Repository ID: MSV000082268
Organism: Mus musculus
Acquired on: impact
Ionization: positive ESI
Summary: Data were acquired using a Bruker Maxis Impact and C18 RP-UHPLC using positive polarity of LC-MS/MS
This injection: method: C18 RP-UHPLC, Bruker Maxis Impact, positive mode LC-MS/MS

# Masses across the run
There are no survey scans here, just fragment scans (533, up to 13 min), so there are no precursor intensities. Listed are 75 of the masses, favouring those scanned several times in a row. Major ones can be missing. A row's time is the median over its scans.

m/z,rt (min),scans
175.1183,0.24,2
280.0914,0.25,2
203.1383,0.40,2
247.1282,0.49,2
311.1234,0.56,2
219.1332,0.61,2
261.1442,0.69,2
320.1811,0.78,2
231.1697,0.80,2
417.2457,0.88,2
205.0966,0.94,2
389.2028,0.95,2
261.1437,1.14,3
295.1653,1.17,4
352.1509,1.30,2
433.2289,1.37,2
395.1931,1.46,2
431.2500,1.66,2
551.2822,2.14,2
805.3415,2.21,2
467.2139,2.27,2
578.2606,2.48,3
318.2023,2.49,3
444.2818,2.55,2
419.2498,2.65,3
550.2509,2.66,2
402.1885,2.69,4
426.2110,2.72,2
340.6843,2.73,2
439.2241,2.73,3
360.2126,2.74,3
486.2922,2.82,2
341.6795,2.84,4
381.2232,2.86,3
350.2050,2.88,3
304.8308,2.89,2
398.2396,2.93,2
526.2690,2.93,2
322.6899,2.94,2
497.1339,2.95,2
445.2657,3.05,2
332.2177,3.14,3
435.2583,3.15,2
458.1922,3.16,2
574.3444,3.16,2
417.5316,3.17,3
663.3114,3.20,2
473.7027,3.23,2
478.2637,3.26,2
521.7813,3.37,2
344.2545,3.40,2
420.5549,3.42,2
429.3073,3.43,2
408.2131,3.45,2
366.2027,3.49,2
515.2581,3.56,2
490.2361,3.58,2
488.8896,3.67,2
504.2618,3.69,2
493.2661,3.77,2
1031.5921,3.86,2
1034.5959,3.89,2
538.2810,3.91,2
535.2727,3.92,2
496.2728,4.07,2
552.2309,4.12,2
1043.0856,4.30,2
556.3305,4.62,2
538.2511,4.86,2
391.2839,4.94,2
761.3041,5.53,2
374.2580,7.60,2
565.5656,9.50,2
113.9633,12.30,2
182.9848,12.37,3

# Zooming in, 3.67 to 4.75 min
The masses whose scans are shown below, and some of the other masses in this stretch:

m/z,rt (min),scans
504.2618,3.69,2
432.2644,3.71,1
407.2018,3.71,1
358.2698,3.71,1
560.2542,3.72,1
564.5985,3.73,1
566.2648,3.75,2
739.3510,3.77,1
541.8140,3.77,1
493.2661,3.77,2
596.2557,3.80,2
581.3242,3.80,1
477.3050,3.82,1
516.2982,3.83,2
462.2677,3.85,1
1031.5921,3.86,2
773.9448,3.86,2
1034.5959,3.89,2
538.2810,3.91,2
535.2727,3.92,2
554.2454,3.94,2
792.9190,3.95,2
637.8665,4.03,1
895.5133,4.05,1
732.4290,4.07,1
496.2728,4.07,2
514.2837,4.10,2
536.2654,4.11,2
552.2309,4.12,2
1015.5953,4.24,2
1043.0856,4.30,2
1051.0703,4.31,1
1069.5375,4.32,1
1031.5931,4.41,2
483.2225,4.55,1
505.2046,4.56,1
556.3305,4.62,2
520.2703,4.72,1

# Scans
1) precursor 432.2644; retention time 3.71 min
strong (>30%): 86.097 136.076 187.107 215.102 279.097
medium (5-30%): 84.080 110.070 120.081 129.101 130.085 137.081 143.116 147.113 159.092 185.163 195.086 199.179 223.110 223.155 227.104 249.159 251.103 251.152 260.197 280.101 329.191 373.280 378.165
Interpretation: Fragments with one fitting formula: 136.076 C8H10NO+, 110.070 C5H8N3+, 86.097 C5H12N+, 84.080 C5H10N+. Commonly read as 136.076 (tyrosine immonium), 110.070 (histidine immonium), 86.097 (leucine or isoleucine immonium), though other structures fit. No confident formula. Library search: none.

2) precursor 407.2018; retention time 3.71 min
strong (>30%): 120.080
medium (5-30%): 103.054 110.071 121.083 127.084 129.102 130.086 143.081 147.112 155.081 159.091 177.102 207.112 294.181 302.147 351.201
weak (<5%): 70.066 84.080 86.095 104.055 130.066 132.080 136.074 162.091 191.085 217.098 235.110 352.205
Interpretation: Fragments with one fitting formula: 159.091 C10H11N2+, 147.112 C6H15N2O2+, 143.081 C6H11N2O2+, 130.086 C6H12NO2+, 103.054 C8H7+. No confident formula. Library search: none.

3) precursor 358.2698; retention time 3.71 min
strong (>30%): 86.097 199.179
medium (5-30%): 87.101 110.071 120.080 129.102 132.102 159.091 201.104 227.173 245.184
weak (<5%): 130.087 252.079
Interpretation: C18H36N3O4+; most likely C18H35N3O4 as [M+H]+. No structure assigned. This scan alone may not settle the call. (p = 0.92).
Structure candidates for C18H35N3O4 [M+H]+, most likely first: Leu-leu-leu, CC(C)CC(N)C(=O)NC(CC(C)C)C(=O)NC(CC(C)C)C(=O)O (0.12) | Leu-Leu-Ile, CCC(C)C(NC(=O)C(CC(C)C)NC(=O)C(N)CC(C)C)C(=O)O (0.03) | Ile-Ile-Ile, CCC(C)C(N)C(=O)NC(C(=O)NC(C(=O)O)C(C)CC)C(C)CC (0.03) | none of these (0.82)

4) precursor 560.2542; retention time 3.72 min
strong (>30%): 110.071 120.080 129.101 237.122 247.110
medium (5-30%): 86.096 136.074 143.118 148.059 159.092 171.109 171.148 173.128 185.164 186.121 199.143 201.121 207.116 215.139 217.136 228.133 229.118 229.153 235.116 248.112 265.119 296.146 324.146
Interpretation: Fragments with one fitting formula: 159.092 C10H11N2+, 143.118 C7H15N2O+, 110.071 C5H8N3+, 86.096 C5H12N+. Commonly read as 159.092 (tryptophan immonium), 110.071 (histidine immonium), though other structures fit. No confident formula. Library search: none.

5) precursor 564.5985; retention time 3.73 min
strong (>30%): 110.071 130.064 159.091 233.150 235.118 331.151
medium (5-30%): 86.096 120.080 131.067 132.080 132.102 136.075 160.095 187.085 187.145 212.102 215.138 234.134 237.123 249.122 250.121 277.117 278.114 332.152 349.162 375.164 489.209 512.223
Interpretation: Fragments with one fitting formula: 159.091 C10H11N2+, 132.102 C6H14NO2+, 130.064 C9H8N+, 86.096 C5H12N+. Commonly read as 159.091 (tryptophan immonium), 130.064 (indole methylene), 86.096 (leucine or isoleucine immonium), though other structures fit. No confident formula. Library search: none.

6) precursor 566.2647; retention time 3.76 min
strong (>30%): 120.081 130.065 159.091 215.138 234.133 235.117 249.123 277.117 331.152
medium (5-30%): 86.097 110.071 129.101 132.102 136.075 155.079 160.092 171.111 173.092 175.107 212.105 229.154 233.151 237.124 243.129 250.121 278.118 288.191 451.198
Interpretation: Fragments with one fitting formula: 159.091 C10H11N2+, 130.065 C9H8N+, 110.071 C5H8N3+, 86.097 C5H12N+. Commonly read as 159.091 (tryptophan immonium), 130.065 (indole methylene), 110.071 (histidine immonium), though other structures fit. No confident formula. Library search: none.

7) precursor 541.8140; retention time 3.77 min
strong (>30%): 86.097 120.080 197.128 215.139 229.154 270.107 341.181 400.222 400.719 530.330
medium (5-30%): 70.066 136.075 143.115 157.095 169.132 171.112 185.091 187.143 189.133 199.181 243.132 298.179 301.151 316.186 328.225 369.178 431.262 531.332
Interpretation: Fragments with one fitting formula: 136.075 C8H10NO+, 86.097 C5H12N+. Commonly read as 136.075 (tyrosine immonium), 86.097 (leucine or isoleucine immonium), though other structures fit. No confident formula. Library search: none.

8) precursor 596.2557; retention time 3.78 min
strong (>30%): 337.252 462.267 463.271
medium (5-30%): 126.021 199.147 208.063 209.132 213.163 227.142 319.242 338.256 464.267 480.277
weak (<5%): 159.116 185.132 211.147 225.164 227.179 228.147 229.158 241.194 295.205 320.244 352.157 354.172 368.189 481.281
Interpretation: Assigned product ions: 337.252 C24H33O+, 319.242 C24H31+, 126.021 C2H8NO3S+. Tentatively 3-Sulfocholyltaurine, CC(CCC(=O)NCCS(=O)(=O)O)C1CCC2C3C(O)CC4CC(OS(=O)(=O)O)CCC4(C)C3CC(O)C12C or a related isomer (C26H45NO10S2, [M+H]+). (p = 0.53).
Structure candidates for C26H45NO10S2 [M+H]+, most likely first: 3-Sulfocholyltaurine, CC(CCC(=O)NCCS(=O)(=O)O)C1CCC2C3C(O)CC4CC(OS(=O)(=O)O)CCC4(C)C3CC(O)C12C (0.40) | CC(CCC(=O)NCCS(=O)(=O)O)C1CCC2C3C(OS(=O)(=O)O)CC4CC(O)CCC4(C)C3CC(O)C12C (0.13) | CC(CCC(=O)NCCS(=O)(=O)O)C1CCC2C3C(OS(=O)(=O)O)C(O)C4CC(O)CCC4(C)C3CCC12C (0.06) | none of these (0.41)

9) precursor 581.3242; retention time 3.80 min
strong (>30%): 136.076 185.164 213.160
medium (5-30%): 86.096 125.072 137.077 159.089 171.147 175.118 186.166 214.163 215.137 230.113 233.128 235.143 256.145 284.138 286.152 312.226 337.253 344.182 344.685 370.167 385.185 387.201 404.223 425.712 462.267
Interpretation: Fragments with one fitting formula: 136.076 C8H10NO+, 86.096 C5H12N+. Commonly read as 136.076 (tyrosine immonium), 86.096 (leucine or isoleucine immonium), though other structures fit. No confident formula. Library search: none.

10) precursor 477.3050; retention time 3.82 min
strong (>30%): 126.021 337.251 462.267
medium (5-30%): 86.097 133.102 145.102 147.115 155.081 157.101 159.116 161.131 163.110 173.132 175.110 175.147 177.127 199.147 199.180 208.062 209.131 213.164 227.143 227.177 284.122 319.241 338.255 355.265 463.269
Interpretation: Tentative composition C25H41N4O5+. This scan alone may not settle the call. (p = 0.69)

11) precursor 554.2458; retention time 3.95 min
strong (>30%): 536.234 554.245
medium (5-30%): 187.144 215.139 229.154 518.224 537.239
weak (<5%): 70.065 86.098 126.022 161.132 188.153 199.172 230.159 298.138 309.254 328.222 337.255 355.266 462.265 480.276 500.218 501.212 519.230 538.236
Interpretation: Precursor loses H2O to 536.234, 2 H2O to 518.224. No confident formula. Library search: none.

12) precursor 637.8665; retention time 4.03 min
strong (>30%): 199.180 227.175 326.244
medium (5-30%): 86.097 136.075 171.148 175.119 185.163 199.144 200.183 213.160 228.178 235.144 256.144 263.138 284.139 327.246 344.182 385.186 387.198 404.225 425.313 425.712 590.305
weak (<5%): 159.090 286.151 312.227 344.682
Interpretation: Fragments with one fitting formula: 136.075 C8H10NO+, 86.097 C5H12N+. Commonly read as 86.097 (leucine or isoleucine immonium), though other structures fit. No confident formula. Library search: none.

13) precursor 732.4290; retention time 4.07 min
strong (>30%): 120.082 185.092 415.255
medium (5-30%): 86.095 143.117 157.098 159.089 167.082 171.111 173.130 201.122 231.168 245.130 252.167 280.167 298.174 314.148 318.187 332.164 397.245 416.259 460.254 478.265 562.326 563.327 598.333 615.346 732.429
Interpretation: Fragment formulas: 562.326 C33H44N3O5+, 415.255 C19H35N4O6+. C36H58N7O9+; most likely C36H57N7O9 as [M+H]+. No structure assigned. (p = 0.89)

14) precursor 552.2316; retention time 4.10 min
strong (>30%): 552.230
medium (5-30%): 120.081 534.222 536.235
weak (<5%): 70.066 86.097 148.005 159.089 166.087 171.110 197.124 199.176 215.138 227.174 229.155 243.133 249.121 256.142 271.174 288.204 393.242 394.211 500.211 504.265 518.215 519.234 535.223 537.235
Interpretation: Fragments with one fitting formula: 86.097 C5H12N+. Commonly read as 86.097 (leucine or isoleucine immonium), though other structures fit. No confident formula. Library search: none.

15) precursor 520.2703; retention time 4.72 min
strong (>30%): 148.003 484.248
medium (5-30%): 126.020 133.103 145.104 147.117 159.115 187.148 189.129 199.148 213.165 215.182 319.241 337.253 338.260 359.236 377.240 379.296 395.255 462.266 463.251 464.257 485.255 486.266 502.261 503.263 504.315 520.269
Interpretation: Precursor loses 2 H2O to 484.248. Assigned ions: 463.251 C26H39O5S+, 395.255 C24H36NaO3+, 359.236 C21H36NaOS+, 187.148 C14H19+, 147.117 C11H15+, 145.104 C8H17S+. C26H43NNaO6S+; most likely C26H43NO6S as [M+Na]+. No structure assigned. (p = 0.79) Likely class: Steroids and steroid derivatives.

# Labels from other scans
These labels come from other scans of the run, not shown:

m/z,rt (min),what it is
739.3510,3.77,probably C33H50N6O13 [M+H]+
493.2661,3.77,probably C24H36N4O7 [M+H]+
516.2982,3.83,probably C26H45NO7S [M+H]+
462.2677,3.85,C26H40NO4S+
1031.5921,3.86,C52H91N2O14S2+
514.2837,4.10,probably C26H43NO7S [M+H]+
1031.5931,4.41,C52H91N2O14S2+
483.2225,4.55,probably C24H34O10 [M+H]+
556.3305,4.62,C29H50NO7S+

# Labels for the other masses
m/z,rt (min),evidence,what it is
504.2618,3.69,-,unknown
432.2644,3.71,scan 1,unknown
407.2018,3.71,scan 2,unknown
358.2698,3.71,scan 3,probably C18H35N3O4 [M+H]+
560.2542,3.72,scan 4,unknown
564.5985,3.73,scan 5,unknown
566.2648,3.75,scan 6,unknown
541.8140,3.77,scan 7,unknown
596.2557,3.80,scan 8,"tentatively 3-Sulfocholyltaurine or an isomer, C26H45NO10S2 [M+H]+"
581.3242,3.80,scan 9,unknown
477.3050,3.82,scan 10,tentatively C25H41N4O5+
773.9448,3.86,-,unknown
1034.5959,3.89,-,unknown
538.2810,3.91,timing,probably [M+Na]+ of the molecule that gives 516.2982 (C26H45NO7S)
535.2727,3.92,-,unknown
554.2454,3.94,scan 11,unknown
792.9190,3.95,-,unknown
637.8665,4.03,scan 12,unknown
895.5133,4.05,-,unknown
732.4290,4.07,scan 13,probably C36H57N7O9 [M+H]+
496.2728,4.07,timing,probably [M+H-H2O]+ of the molecule that gives 514.2837 (C26H43NO7S)
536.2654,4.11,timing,probably [M+Na]+ of the molecule that gives 514.2837 (C26H43NO7S)
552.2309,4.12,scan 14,unknown
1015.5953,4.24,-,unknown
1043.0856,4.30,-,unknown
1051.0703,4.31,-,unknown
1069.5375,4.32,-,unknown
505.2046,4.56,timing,probably [M+Na]+ of the molecule that gives 483.2225 (C24H34O10)
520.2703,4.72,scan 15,probably C26H43NO6S [M+Na]+

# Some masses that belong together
- At 3.83 min, 2 masses probably come from one molecule, C26H45NO7S: 516.2982 [M+H]+ and 538.2810 [M+Na]+.
- At 4.10 min, 3 masses probably come from one molecule, C26H43NO7S: 514.2837 [M+H]+, 536.2654 [M+Na]+ and 496.2728 [M+H-H2O]+.
- At 4.55 min, 2 masses probably come from one molecule, C24H34O10: 483.2225 [M+H]+ and 505.2046 [M+Na]+.